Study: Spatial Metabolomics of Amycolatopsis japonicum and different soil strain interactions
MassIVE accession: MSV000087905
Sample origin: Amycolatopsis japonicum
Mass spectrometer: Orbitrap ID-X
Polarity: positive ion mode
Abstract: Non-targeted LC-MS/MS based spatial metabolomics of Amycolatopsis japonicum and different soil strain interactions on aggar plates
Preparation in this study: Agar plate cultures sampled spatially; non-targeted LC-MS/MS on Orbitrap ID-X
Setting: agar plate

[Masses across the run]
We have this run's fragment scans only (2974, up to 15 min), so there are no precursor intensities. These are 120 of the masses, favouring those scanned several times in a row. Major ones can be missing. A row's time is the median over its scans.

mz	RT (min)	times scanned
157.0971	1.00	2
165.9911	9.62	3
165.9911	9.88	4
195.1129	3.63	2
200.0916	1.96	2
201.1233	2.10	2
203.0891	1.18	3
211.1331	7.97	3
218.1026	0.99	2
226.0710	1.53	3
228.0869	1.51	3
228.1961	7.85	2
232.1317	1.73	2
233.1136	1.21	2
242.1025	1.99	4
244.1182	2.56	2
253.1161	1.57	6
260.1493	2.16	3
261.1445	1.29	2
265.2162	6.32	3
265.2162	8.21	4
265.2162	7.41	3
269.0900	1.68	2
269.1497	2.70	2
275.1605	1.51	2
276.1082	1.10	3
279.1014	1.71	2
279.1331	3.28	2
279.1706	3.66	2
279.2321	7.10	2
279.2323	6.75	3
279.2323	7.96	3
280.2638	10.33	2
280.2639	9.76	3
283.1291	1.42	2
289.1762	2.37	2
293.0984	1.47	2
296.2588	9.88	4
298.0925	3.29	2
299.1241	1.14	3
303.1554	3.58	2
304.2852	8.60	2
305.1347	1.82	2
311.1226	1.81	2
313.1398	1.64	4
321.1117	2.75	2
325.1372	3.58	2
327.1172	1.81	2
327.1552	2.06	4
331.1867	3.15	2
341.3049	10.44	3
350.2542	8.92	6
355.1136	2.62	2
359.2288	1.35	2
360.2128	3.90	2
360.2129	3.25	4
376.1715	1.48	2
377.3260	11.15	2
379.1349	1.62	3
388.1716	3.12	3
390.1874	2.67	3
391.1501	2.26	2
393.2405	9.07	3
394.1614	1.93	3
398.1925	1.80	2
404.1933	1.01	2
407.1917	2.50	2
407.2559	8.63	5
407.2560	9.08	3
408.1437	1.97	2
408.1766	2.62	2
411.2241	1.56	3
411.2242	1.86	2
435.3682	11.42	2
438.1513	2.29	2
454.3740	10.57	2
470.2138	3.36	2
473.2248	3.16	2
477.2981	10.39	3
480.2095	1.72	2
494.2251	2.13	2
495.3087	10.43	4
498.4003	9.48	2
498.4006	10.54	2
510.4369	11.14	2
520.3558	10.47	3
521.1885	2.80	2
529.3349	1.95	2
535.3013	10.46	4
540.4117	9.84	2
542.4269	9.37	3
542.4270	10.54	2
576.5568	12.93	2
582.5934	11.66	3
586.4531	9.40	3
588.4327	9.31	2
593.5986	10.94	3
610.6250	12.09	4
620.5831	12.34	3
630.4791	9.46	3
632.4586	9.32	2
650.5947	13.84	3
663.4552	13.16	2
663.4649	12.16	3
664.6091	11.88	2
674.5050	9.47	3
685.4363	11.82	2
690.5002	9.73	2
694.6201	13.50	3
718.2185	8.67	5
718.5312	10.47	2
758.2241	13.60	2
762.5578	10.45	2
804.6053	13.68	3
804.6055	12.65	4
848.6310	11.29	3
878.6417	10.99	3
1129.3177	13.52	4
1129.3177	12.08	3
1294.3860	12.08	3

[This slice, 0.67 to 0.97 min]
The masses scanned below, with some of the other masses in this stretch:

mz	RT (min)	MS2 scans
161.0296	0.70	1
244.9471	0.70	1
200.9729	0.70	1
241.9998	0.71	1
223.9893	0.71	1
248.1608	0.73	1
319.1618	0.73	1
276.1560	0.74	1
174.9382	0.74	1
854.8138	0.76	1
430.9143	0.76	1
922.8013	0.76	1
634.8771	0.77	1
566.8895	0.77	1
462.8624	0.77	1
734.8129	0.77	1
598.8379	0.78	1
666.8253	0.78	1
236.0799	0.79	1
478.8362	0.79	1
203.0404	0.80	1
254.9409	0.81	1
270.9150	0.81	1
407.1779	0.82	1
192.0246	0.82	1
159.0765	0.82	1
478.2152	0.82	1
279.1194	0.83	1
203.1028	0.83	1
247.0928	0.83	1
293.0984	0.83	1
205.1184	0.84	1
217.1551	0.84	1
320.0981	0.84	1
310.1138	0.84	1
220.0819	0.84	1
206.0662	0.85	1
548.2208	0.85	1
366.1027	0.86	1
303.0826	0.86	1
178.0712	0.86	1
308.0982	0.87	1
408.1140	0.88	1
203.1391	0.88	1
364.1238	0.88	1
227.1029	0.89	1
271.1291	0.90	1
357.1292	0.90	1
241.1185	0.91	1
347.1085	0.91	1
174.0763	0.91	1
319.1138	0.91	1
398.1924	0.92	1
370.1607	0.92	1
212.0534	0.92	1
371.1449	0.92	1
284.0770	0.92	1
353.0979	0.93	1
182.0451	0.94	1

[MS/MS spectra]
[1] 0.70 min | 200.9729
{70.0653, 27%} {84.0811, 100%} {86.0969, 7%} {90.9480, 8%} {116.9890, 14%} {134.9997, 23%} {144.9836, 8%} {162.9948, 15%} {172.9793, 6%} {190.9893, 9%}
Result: No confident match or formula.

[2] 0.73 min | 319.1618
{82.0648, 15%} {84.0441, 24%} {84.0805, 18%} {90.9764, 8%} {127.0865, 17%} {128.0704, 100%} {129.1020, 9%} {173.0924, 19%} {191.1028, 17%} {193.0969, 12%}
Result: [M+H]+ of C12H22N4O6; best candidate, uncertain: NC(=O)C(N)CCC(=O)NC(CCCC(N)C(=O)O)C(=O)O. Likely class: Carboxylic acids and derivatives.
Fragment ions: 193.0969 C10H13N2O2+; 191.1028 C7H15N2O4+; 173.0924 C7H13N2O3+; 129.1020 C6H13N2O+; 128.0704 C6H10NO2+; 127.0865 C6H11N2O+; 84.0805 C5H10N+; 84.0441 C4H6NO+; 82.0648 C5H8N+
Candidates for C12H22N4O6 [M+H]+, with the chance of each: NC(=O)C(N)CCC(=O)NC(CCCC(N)C(=O)O)C(=O)O, p=0.57; glutamyl-meso-diaminopimelic acid, NC(=O)CCC(N)C(=O)NC(CCCC(N)C(=O)O)C(=O)O, p=0.07; something else, p=0.36

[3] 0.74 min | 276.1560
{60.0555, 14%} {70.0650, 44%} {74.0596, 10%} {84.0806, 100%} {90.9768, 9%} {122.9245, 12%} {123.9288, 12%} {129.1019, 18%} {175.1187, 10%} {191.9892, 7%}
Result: Likely formula C11H21N3O5 ([M+H]+, ion C11H22N3O5+). Likely class: Carboxylic acids and derivatives.
Fragment ions: 129.1019 C6H13N2O+; 84.0806 C5H10N+; 74.0596 C3H8NO+; 70.0650 C4H8N+
Candidates for C11H21N3O5 [M+H]+, with the chance of each: lysylglutamic acid, NCCCCC(N)C(=O)NC(CCC(=O)O)C(=O)O, p=0.47; gamma-Glutamyllysine, NCCCCC(NC(=O)CCC(N)C(=O)O)C(=O)O, p=0.17; H-Glu-Lys-OH, NCCCCC(NC(=O)C(N)CCC(=O)O)C(=O)O, p=0.06; something else, p=0.30

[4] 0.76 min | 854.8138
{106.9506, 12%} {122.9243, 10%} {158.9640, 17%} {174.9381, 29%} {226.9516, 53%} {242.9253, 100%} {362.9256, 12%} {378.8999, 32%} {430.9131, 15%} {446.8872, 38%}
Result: Reads as salt cluster ion (C12H12O24Na12K+).

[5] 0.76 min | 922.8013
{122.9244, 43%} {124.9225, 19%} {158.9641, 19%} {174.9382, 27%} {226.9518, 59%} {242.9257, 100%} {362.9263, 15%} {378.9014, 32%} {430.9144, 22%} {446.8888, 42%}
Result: Reads as salt cluster ion (C13H9O22F6Na11K+).

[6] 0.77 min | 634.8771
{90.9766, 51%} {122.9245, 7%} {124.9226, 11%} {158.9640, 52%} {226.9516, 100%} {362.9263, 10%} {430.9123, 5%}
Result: Likely salt cluster ion.

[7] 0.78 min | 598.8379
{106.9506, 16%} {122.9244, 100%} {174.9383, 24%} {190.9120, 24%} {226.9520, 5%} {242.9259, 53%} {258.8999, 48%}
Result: Likely inorganic or metal-containing ion.

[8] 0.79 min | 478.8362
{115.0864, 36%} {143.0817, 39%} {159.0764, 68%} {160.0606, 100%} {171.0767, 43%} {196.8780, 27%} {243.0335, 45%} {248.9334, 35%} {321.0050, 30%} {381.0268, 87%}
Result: Likely inorganic or metal-containing ion. A better scan would help confirm this.

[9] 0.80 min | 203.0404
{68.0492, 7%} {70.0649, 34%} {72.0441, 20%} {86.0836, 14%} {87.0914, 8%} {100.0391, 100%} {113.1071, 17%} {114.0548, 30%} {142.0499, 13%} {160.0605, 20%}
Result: No annotation.

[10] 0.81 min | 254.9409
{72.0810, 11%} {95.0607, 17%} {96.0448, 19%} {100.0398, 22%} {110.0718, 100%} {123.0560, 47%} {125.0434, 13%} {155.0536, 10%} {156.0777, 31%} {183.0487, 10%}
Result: Not annotated.

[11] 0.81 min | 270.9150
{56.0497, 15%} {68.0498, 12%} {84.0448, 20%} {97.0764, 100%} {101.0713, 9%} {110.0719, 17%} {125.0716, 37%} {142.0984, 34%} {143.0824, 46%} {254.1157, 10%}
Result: By mass alone: 68.0498 C4H6N+, 56.0497 C3H6N+.

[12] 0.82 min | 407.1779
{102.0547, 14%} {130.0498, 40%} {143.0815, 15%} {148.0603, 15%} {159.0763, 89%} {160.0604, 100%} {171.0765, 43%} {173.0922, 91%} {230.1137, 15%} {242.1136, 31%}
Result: Likely formula C15H26N4O9 ([M+H]+, ion C15H27N4O9+). Likely class: Carboxylic acids and derivatives.
Fragment ions: 242.1136 C10H16N3O4+; 230.1137 C9H16N3O4+; 173.0922 C7H13N2O3+; 171.0765 C7H11N2O3+; 160.0604 C6H10NO4+; 159.0763 C6H11N2O3+; 148.0603 C5H10NO4+; 143.0815 C6H11N2O2+; 130.0498 C5H8NO3+; 102.0547 C4H8NO2+
Candidates for C15H26N4O9 [M+H]+, with the chance of each: CNC(=O)CN(CCN(CCN(CC(=O)O)CC(=O)O)CC(=O)O)CC(=O)O, p=0.11; something else, p=0.89

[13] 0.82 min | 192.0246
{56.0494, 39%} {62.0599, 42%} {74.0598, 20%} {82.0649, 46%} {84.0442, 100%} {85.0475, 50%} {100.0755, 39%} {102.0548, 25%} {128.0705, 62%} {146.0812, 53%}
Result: By mass alone: 84.0442 C4H6NO+. Often a marker: 84.0442 (glutamate or glutamine fragment); isomers are possible.

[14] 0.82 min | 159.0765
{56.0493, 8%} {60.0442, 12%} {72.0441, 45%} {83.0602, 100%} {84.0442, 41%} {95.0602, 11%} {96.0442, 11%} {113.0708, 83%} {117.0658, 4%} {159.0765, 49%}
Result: Putatively 5-hydroxyectoine (C6H10N2O3, [M+H]+): CC1=NC(C(=O)O)C(O)CN1. (Organic acids and derivatives > Carboxylic acids and derivatives).
Fragment ions: 159.0765 C6H11N2O3+ precursor; 117.0658 C4H9N2O2+ (C2H2O lost); 113.0708 C5H9N2O+ (CH2O2 lost); 96.0442 C5H6NO+ (CH5NO2 lost); 95.0602 C5H7N2+ (CH2O2 + H2O lost); 84.0442 C4H6NO+ (C2H5NO2 lost); 83.0602 C4H7N2+ (C2H4O3 lost); 72.0441 C3H6NO+ (C3H5NO2 lost); 60.0442 C2H6NO+ (C4H5NO2 lost); 56.0493 C3H6N+

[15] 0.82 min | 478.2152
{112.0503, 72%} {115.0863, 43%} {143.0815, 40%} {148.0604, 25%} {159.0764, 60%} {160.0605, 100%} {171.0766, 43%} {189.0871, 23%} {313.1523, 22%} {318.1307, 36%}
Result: Likely formula C18H31N5O10 ([M+H]+, ion C18H32N5O10+).
Fragment ions: 189.0871 C7H13N2O4+; 171.0766 C7H11N2O3+; 160.0605 C6H10NO4+; 159.0764 C6H11N2O3+; 148.0604 C5H10NO4+; 143.0815 C6H11N2O2+; 115.0863 C5H11N2O+; 112.0503 C4H6N3O+

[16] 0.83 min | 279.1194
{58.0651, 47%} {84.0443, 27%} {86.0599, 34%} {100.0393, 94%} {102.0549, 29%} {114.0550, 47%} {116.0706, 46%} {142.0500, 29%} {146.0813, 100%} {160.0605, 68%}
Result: Likely formula C10H18N2O7 ([M+H]+, ion C10H19N2O7+).
Fragment ions: 160.0605 C6H10NO4+; 146.0813 C6H12NO3+; 142.0500 C6H8NO3+; 116.0706 C5H10NO2+; 114.0550 C5H8NO2+; 102.0549 C4H8NO2+; 100.0393 C4H6NO2+; 86.0599 C4H8NO+; 84.0443 C4H6NO+; 58.0651 C3H8N+
Candidates for C10H18N2O7 [M+H]+, with the chance of each: CC(O)C(NCCNC(CC(=O)O)C(=O)O)C(=O)O (in silico), p=0.12; Hydroxyethylethylenediaminetriacetic acid, O=C(O)CN(CCO)CCN(CC(=O)O)CC(=O)O, p=0.07; O=C(O)CC(NCCNC(CCO)C(=O)O)C(=O)O (in silico), p=0.06; O=C(O)CC(CO)NCCNC(CC(=O)O)C(=O)O, p=0.04; something else, p=0.71

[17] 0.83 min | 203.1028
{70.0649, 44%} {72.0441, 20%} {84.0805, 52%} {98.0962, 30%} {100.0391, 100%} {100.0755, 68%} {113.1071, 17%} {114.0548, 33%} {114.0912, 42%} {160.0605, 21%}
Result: The ion is C8H15N2O4+. Likely class: Carboxylic acids and derivatives.
Fragment ions: 160.0605 C6H10NO4+ (C2H5N lost); 114.0912 C6H12NO+ (C2H3NO3 lost); 114.0548 C5H8NO2+ (C3H7NO2 lost); 113.1071 C6H13N2+ (C2H2O4 lost); 100.0755 C5H10NO+; 100.0391 C4H6NO2+; 98.0962 C6H12N+; 84.0805 C5H10N+; 72.0441 C3H6NO+; 70.0649 C4H8N+

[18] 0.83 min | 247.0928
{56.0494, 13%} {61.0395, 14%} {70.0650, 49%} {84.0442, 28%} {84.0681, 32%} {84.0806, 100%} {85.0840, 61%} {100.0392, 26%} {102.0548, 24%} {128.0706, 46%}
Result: Best ion formula, uncertain: C9H15N2O6+. Likely class: Carboxylic acids and derivatives.
Fragment ions: 128.0706 C6H10NO2+; 102.0548 C4H8NO2+; 100.0392 C4H6NO2+; 84.0806 C5H10N+; 84.0442 C4H6NO+; 70.0650 C4H8N+; 56.0494 C3H6N+
Candidates for C9H14N2O6 [M+H]+, with the chance of each: succinylglutamine, NC(=O)CCC(NC(=O)CCC(=O)O)C(=O)O, p=0.14; 2-[(2-acetamidoacetyl)amino]pentanedioic acid, CC(=O)NCC(=O)NC(CCC(=O)O)C(=O)O, p=0.07; 2-[(4-amino-4-oxobutanoyl)amino]pentanedioic acid, NC(=O)CCC(=O)NC(CCC(=O)O)C(=O)O, p=0.05; something else, p=0.74

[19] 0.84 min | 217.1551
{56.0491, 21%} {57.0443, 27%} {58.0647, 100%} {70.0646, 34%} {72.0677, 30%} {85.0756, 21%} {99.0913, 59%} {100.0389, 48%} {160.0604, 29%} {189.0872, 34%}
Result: Likely formula C10H20N2O3 ([M+H]+, ion C10H21N2O3+). A better scan would help confirm this.
Fragment ions: 100.0389 C4H6NO2+; 99.0913 C5H11N2+; 85.0756 C4H9N2+; 70.0646 C4H8N+; 58.0647 C3H8N+; 57.0443 C2H5N2+; 56.0491 C3H6N+

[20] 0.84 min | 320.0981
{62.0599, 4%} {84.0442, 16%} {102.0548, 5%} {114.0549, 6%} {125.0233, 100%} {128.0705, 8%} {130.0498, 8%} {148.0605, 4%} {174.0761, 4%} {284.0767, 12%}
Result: The ion is C12H18NO9+. Likely class: Carboxylic acids and derivatives.
Fragment ions: 284.0767 C12H14NO7+ (2 H2O lost); 148.0605 C5H10NO4+; 130.0498 C5H8NO3+; 128.0705 C6H10NO2+; 125.0233 C6H5O3+; 114.0549 C5H8NO2+; 102.0548 C4H8NO2+; 84.0442 C4H6NO+; 62.0599 C2H8NO+

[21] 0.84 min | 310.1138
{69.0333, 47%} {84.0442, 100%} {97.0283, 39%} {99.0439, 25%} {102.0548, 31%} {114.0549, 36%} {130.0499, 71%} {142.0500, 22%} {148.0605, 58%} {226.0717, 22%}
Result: Likely formula C11H19NO9 ([M+H]+, ion C11H20NO9+).
Fragment ions: 226.0717 C10H12NO5+; 148.0605 C5H10NO4+; 142.0500 C6H8NO3+; 130.0499 C5H8NO3+; 114.0549 C5H8NO2+; 102.0548 C4H8NO2+; 99.0439 C5H7O2+; 97.0283 C5H5O2+; 84.0442 C4H6NO+; 69.0333 C4H5O+
Candidates for C11H19NO9 [M+H]+, with the chance of each: O=C(O)CCC(NCC(=O)C(O)C(O)C(O)CO)C(=O)O, p=0.35; something else, p=0.65

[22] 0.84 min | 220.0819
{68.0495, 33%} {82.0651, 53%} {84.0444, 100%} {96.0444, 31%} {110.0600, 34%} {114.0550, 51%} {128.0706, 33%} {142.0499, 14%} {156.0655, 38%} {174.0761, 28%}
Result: Likely formula C8H13NO6 ([M+H]+, ion C8H14NO6+).
Fragment ions: 174.0761 C7H12NO4+ (CH2O2 lost); 156.0655 C7H10NO3+ (CH2O2 + H2O lost); 142.0499 C6H8NO3+ (C2H6O3 lost); 128.0706 C6H10NO2+ (C2H4O4 lost); 114.0550 C5H8NO2+; 110.0600 C6H8NO+; 96.0444 C5H6NO+; 84.0444 C4H6NO+; 82.0651 C5H8N+; 68.0495 C4H6N+
Candidates for C8H13NO6 [M+H]+, with the chance of each: 2-[(2-methoxyacetyl)amino]pentanedioic acid, COCC(=O)NC(CCC(=O)O)C(=O)O, p=0.37; something else, p=0.63

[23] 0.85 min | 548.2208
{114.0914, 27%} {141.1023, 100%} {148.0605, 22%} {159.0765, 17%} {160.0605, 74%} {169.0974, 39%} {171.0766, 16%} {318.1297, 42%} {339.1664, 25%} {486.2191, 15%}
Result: Likely formula C21H33N5O12 ([M+H]+, ion C21H34N5O12+).
Fragment ions: 486.2191 C20H32N5O9+ (CH2O3 lost); 339.1664 C15H23N4O5+; 318.1297 C12H20N3O7+; 171.0766 C7H11N2O3+; 169.0974 C8H13N2O2+; 160.0605 C6H10NO4+; 159.0765 C6H11N2O3+; 148.0605 C5H10NO4+; 141.1023 C7H13N2O+; 114.0914 C6H12NO+

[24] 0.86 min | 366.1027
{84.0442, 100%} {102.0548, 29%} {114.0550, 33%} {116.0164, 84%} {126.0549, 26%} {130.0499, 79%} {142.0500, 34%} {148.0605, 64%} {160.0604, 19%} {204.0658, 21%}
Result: Likely formula C13H19NO11 ([M+H]+, ion C13H20NO11+). Likely class: Carboxylic acids and derivatives.
Fragment ions: 204.0658 C11H10NO3+; 160.0604 C6H10NO4+; 148.0605 C5H10NO4+; 142.0500 C6H8NO3+; 130.0499 C5H8NO3+; 126.0549 C6H8NO2+; 114.0550 C5H8NO2+; 102.0548 C4H8NO2+; 84.0442 C4H6NO+

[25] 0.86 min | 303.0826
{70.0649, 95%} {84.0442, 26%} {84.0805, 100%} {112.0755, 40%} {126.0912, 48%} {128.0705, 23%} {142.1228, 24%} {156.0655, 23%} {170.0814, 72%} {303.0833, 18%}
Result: Tentative formulas, best first: C11H15N2O8+, score 0.89; C12H19N2O3S2+, score 0.10. If right, neutral C11H14N2O8, [M+H]+. If C11H15N2O8+: assigned product ions: 170.0814 C8H12NO3+, 156.0655 C7H10NO3+, 128.0705 C6H10NO2+, 126.0912 C7H12NO+, 112.0755 C6H10NO+, 84.0805 C5H10N+, 84.0442 C4H6NO+, 70.0649 C4H8N+.

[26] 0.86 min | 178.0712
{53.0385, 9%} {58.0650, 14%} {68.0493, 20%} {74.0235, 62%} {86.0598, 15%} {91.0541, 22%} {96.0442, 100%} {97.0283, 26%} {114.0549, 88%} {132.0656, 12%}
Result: The ion is C6H12NO5+. Likely class: Carboxylic acids and derivatives.
Fragment ions: 132.0656 C5H10NO3+ (CH2O2 lost); 114.0549 C5H8NO2+ (CH2O2 + H2O lost); 97.0283 C5H5O2+; 96.0442 C5H6NO+; 86.0598 C4H8NO+ (C2H4O4 lost); 74.0235 C2H4NO2+; 68.0493 C4H6N+; 58.0650 C3H8N+; 53.0385 C4H5+

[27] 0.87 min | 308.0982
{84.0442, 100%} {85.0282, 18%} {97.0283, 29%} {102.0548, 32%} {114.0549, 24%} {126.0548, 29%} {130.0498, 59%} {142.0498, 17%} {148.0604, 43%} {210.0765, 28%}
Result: The ion is C11H18NO9+.
Fragment ions: 210.0765 C10H12NO4+; 148.0604 C5H10NO4+; 142.0498 C6H8NO3+; 130.0498 C5H8NO3+; 126.0548 C6H8NO2+; 114.0549 C5H8NO2+; 102.0548 C4H8NO2+; 97.0283 C5H5O2+; 85.0282 C4H5O2+; 84.0442 C4H6NO+

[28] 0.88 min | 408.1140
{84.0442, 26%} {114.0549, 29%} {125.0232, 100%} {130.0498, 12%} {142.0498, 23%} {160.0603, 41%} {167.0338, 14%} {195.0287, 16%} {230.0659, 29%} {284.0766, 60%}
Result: Best ion formula, uncertain: C15H22NO12+.
Fragment ions: 284.0766 C12H14NO7+; 230.0659 C9H12NO6+; 195.0287 C9H7O5+; 167.0338 C8H7O4+; 160.0603 C6H10NO4+; 142.0498 C6H8NO3+; 130.0498 C5H8NO3+; 125.0232 C6H5O3+; 114.0549 C5H8NO2+; 84.0442 C4H6NO+

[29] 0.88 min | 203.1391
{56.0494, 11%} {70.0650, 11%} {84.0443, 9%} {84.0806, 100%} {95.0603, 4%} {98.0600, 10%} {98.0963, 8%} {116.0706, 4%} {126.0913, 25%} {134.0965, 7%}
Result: The ion is C9H19N2O3+.
Fragment ions: 126.0913 C7H12NO+ (C2H7NO2 lost); 98.0963 C6H12N+; 98.0600 C5H8NO+; 95.0603 C5H7N2+; 84.0806 C5H10N+; 84.0443 C4H6NO+; 70.0650 C4H8N+; 56.0494 C3H6N+

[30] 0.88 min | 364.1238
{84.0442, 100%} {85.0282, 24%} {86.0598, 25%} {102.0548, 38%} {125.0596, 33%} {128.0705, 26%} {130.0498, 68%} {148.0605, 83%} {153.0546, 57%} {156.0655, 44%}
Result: The ion is C14H22NO10+. Likely class: Carboxylic acids and derivatives.
Fragment ions: 156.0655 C7H10NO3+; 153.0546 C8H9O3+; 148.0605 C5H10NO4+; 130.0498 C5H8NO3+; 128.0705 C6H10NO2+; 125.0596 C7H9O2+; 102.0548 C4H8NO2+; 86.0598 C4H8NO+; 85.0282 C4H5O2+; 84.0442 C4H6NO+

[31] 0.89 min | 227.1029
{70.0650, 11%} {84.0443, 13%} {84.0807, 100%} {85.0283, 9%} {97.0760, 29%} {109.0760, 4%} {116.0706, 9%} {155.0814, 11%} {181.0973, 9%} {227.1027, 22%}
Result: The ion is C10H15N2O4+. Likely class: Carboxylic acids and derivatives.
Fragment ions: 227.1027 C10H15N2O4+ precursor; 181.0973 C9H13N2O2+ (CH2O2 lost); 155.0814 C7H11N2O2+ (C3H4O2 lost); 116.0706 C5H10NO2+; 109.0760 C6H9N2+; 97.0760 C5H9N2+; 85.0283 C4H5O2+; 84.0807 C5H10N+; 84.0443 C4H6NO+; 70.0650 C4H8N+

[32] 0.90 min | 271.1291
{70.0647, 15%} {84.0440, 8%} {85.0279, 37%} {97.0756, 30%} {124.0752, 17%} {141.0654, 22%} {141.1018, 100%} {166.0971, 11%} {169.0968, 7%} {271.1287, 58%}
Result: The ion is C12H19N2O5+. Likely class: Carboxylic acids and derivatives.
Fragment ions: 271.1287 C12H19N2O5+ precursor; 169.0968 C8H13N2O2+; 141.1018 C7H13N2O+; 141.0654 C6H9N2O2+; 124.0752 C7H10NO+; 97.0756 C5H9N2+; 85.0279 C4H5O2+; 84.0440 C4H6NO+; 70.0647 C4H8N+

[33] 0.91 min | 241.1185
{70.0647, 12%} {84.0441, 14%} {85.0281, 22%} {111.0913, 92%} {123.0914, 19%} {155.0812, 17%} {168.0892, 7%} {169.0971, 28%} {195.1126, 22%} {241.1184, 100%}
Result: The ion is C11H17N2O4+.
Fragment ions: 241.1184 C11H17N2O4+ precursor; 195.1126 C10H15N2O2+ (CH2O2 lost); 169.0971 C8H13N2O2+ (C3H4O2 lost); 155.0812 C7H11N2O2+ (C4H6O2 lost); 123.0914 C7H11N2+; 111.0913 C6H11N2+; 85.0281 C4H5O2+; 84.0441 C4H6NO+; 70.0647 C4H8N+

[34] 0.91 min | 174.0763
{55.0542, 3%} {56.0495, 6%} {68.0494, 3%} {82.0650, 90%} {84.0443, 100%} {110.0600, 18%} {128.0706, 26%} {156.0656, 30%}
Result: The ion is C7H12NO4+. Likely class: Carboxylic acids and derivatives.
Fragment ions: 156.0656 C7H10NO3+ (H2O lost); 128.0706 C6H10NO2+ (CH2O2 lost); 110.0600 C6H8NO+ (CH2O2 + H2O lost); 84.0443 C4H6NO+ (C3H6O3 lost); 82.0650 C5H8N+ (C2H4O4 lost); 56.0495 C3H6N+

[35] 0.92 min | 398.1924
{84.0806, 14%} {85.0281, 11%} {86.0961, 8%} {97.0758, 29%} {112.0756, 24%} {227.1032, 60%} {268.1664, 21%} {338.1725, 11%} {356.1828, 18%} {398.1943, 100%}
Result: Tentative formulas, best first: C18H28N3O7+, score 0.77. If right, neutral C18H27N3O7, [M+H]+. If C18H28N3O7+: fragments: 227.1032 C10H15N2O4+, 112.0756 C6H10NO+, 97.0758 C5H9N2+, 86.0961 C5H12N+, 85.0281 C4H5O2+, 84.0806 C5H10N+.

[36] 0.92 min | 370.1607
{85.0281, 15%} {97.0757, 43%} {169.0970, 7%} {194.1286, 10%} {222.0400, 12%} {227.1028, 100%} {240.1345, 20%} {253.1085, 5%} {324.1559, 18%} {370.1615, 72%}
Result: Best ion formula, uncertain: C16H24N3O7+. Likely class: Carboxylic acids and derivatives.
Fragment ions: 370.1615 C16H24N3O7+ precursor; 324.1559 C15H22N3O5+ (CH2O2 lost); 240.1345 C11H18N3O3+; 227.1028 C10H15N2O4+; 222.0400 C10H8NO5+; 194.1286 C10H16N3O+; 169.0970 C8H13N2O2+; 97.0757 C5H9N2+; 85.0281 C4H5O2+

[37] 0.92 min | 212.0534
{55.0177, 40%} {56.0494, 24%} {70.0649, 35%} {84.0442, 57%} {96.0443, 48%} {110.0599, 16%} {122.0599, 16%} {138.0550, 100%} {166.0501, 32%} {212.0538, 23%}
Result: Best ion formula, uncertain: C7H11NNaO5+. This ion alone may not settle the call.
Fragment ions: 212.0538 C7H11NNaO5+ precursor; 138.0550 C7H8NO2+; 110.0599 C6H8NO+; 96.0443 C5H6NO+; 84.0442 C4H6NO+; 70.0649 C4H8N+; 56.0494 C3H6N+; 55.0177 C3H3O+

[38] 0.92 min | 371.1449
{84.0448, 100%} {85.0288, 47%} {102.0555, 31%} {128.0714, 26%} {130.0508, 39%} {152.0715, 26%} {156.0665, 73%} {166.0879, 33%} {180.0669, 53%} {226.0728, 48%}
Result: By mass alone: 102.0555 C4H8NO2+, 85.0288 C4H5O2+, 84.0448 C4H6NO+. Often a marker: 84.0448 (glutamate or glutamine fragment); isomers are possible.

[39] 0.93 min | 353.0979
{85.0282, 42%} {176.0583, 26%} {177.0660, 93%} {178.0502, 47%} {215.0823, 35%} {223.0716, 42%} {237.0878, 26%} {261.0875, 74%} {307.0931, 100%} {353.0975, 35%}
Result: The ion is C15H17N2O8+.
Fragment ions: 353.0975 C15H17N2O8+ precursor; 307.0931 C14H15N2O6+ (CH2O2 lost); 261.0875 C13H13N2O4+ (C2H4O4 lost); 223.0716 C10H11N2O4+; 178.0502 C9H8NO3+; 177.0660 C9H9N2O2+; 176.0583 C9H8N2O2+•; 85.0282 C4H5O2+

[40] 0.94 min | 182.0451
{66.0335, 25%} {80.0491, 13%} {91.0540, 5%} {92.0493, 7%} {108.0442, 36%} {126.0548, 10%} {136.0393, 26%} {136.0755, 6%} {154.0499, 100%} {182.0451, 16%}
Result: The ion is C8H8NO4+.
Fragment ions: 182.0451 C8H8NO4+ precursor; 154.0499 C7H8NO3+ (CO lost); 136.0393 C7H6NO2+ (CH2O2 lost); 126.0548 C6H8NO2+ (C2O2 lost); 108.0442 C6H6NO+ (C2H2O3 lost); 92.0493 C6H6N+ (C2H2O4 lost); 91.0540 C7H7+ (CHNO4 lost); 80.0491 C5H6N+; 66.0335 C4H4N+

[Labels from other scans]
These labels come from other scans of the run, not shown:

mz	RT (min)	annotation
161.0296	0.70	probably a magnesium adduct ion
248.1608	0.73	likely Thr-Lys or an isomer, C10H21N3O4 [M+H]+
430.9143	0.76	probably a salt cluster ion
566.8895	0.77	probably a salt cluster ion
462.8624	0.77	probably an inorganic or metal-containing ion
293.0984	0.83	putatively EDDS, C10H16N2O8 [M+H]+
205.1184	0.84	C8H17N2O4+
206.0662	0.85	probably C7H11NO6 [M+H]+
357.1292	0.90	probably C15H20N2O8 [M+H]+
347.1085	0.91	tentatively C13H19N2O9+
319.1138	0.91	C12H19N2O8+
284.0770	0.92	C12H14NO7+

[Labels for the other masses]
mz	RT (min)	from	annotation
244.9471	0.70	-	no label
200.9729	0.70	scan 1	no label
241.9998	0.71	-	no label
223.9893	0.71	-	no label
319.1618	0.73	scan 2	tentatively NC(=O)C(N)CCC(=O)NC(CCCC(N)C(=O)O)C(=O)O, C12H22N4O6 [M+H]+
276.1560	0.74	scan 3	probably C11H21N3O5 [M+H]+
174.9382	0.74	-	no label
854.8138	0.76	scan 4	probably a salt cluster ion
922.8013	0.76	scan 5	probably a salt cluster ion
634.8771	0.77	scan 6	probably a salt cluster ion
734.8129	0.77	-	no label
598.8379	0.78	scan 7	probably an inorganic or metal-containing ion
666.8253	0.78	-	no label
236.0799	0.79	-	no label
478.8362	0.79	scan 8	probably an inorganic or metal-containing ion
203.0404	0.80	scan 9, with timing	probably [M+2Na-H]+ of the molecule that gives 159.0765 (putatively 5-hydroxyectoine)
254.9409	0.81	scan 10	no label
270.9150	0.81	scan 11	no label
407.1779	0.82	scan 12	probably C15H26N4O9 [M+H]+
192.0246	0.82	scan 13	no label
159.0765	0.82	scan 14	putatively 5-hydroxyectoine, C6H10N2O3 [M+H]+
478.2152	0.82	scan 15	probably C18H31N5O10 [M+H]+
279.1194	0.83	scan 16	probably C10H18N2O7 [M+H]+
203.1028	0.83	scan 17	C8H15N2O4+
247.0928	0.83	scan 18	tentatively C9H15N2O6+
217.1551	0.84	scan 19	probably C10H20N2O3 [M+H]+
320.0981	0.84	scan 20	C12H18NO9+
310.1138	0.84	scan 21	probably C11H19NO9 [M+H]+
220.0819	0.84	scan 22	probably C8H13NO6 [M+H]+
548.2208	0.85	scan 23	probably C21H33N5O12 [M+H]+
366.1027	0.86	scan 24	probably C13H19NO11 [M+H]+
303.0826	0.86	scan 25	no label
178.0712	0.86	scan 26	C6H12NO5+
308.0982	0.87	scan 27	C11H18NO9+
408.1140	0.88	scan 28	tentatively C15H22NO12+
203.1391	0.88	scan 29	C9H19N2O3+
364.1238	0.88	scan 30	C14H22NO10+
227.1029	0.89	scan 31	C10H15N2O4+
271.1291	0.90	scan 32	C12H19N2O5+
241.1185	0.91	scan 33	C11H17N2O4+
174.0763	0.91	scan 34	C7H12NO4+
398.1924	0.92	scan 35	no label
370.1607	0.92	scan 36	tentatively C16H24N3O7+
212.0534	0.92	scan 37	tentatively C7H11NNaO5+
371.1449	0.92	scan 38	no label
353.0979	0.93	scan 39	C15H17N2O8+
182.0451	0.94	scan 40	C8H8NO4+

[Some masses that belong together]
- At 0.82 min, 2 masses probably come from one molecule, putatively 5-hydroxyectoine (C6H10N2O3): 159.0765 [M+H]+ and 203.0404 [M+2Na-H]+.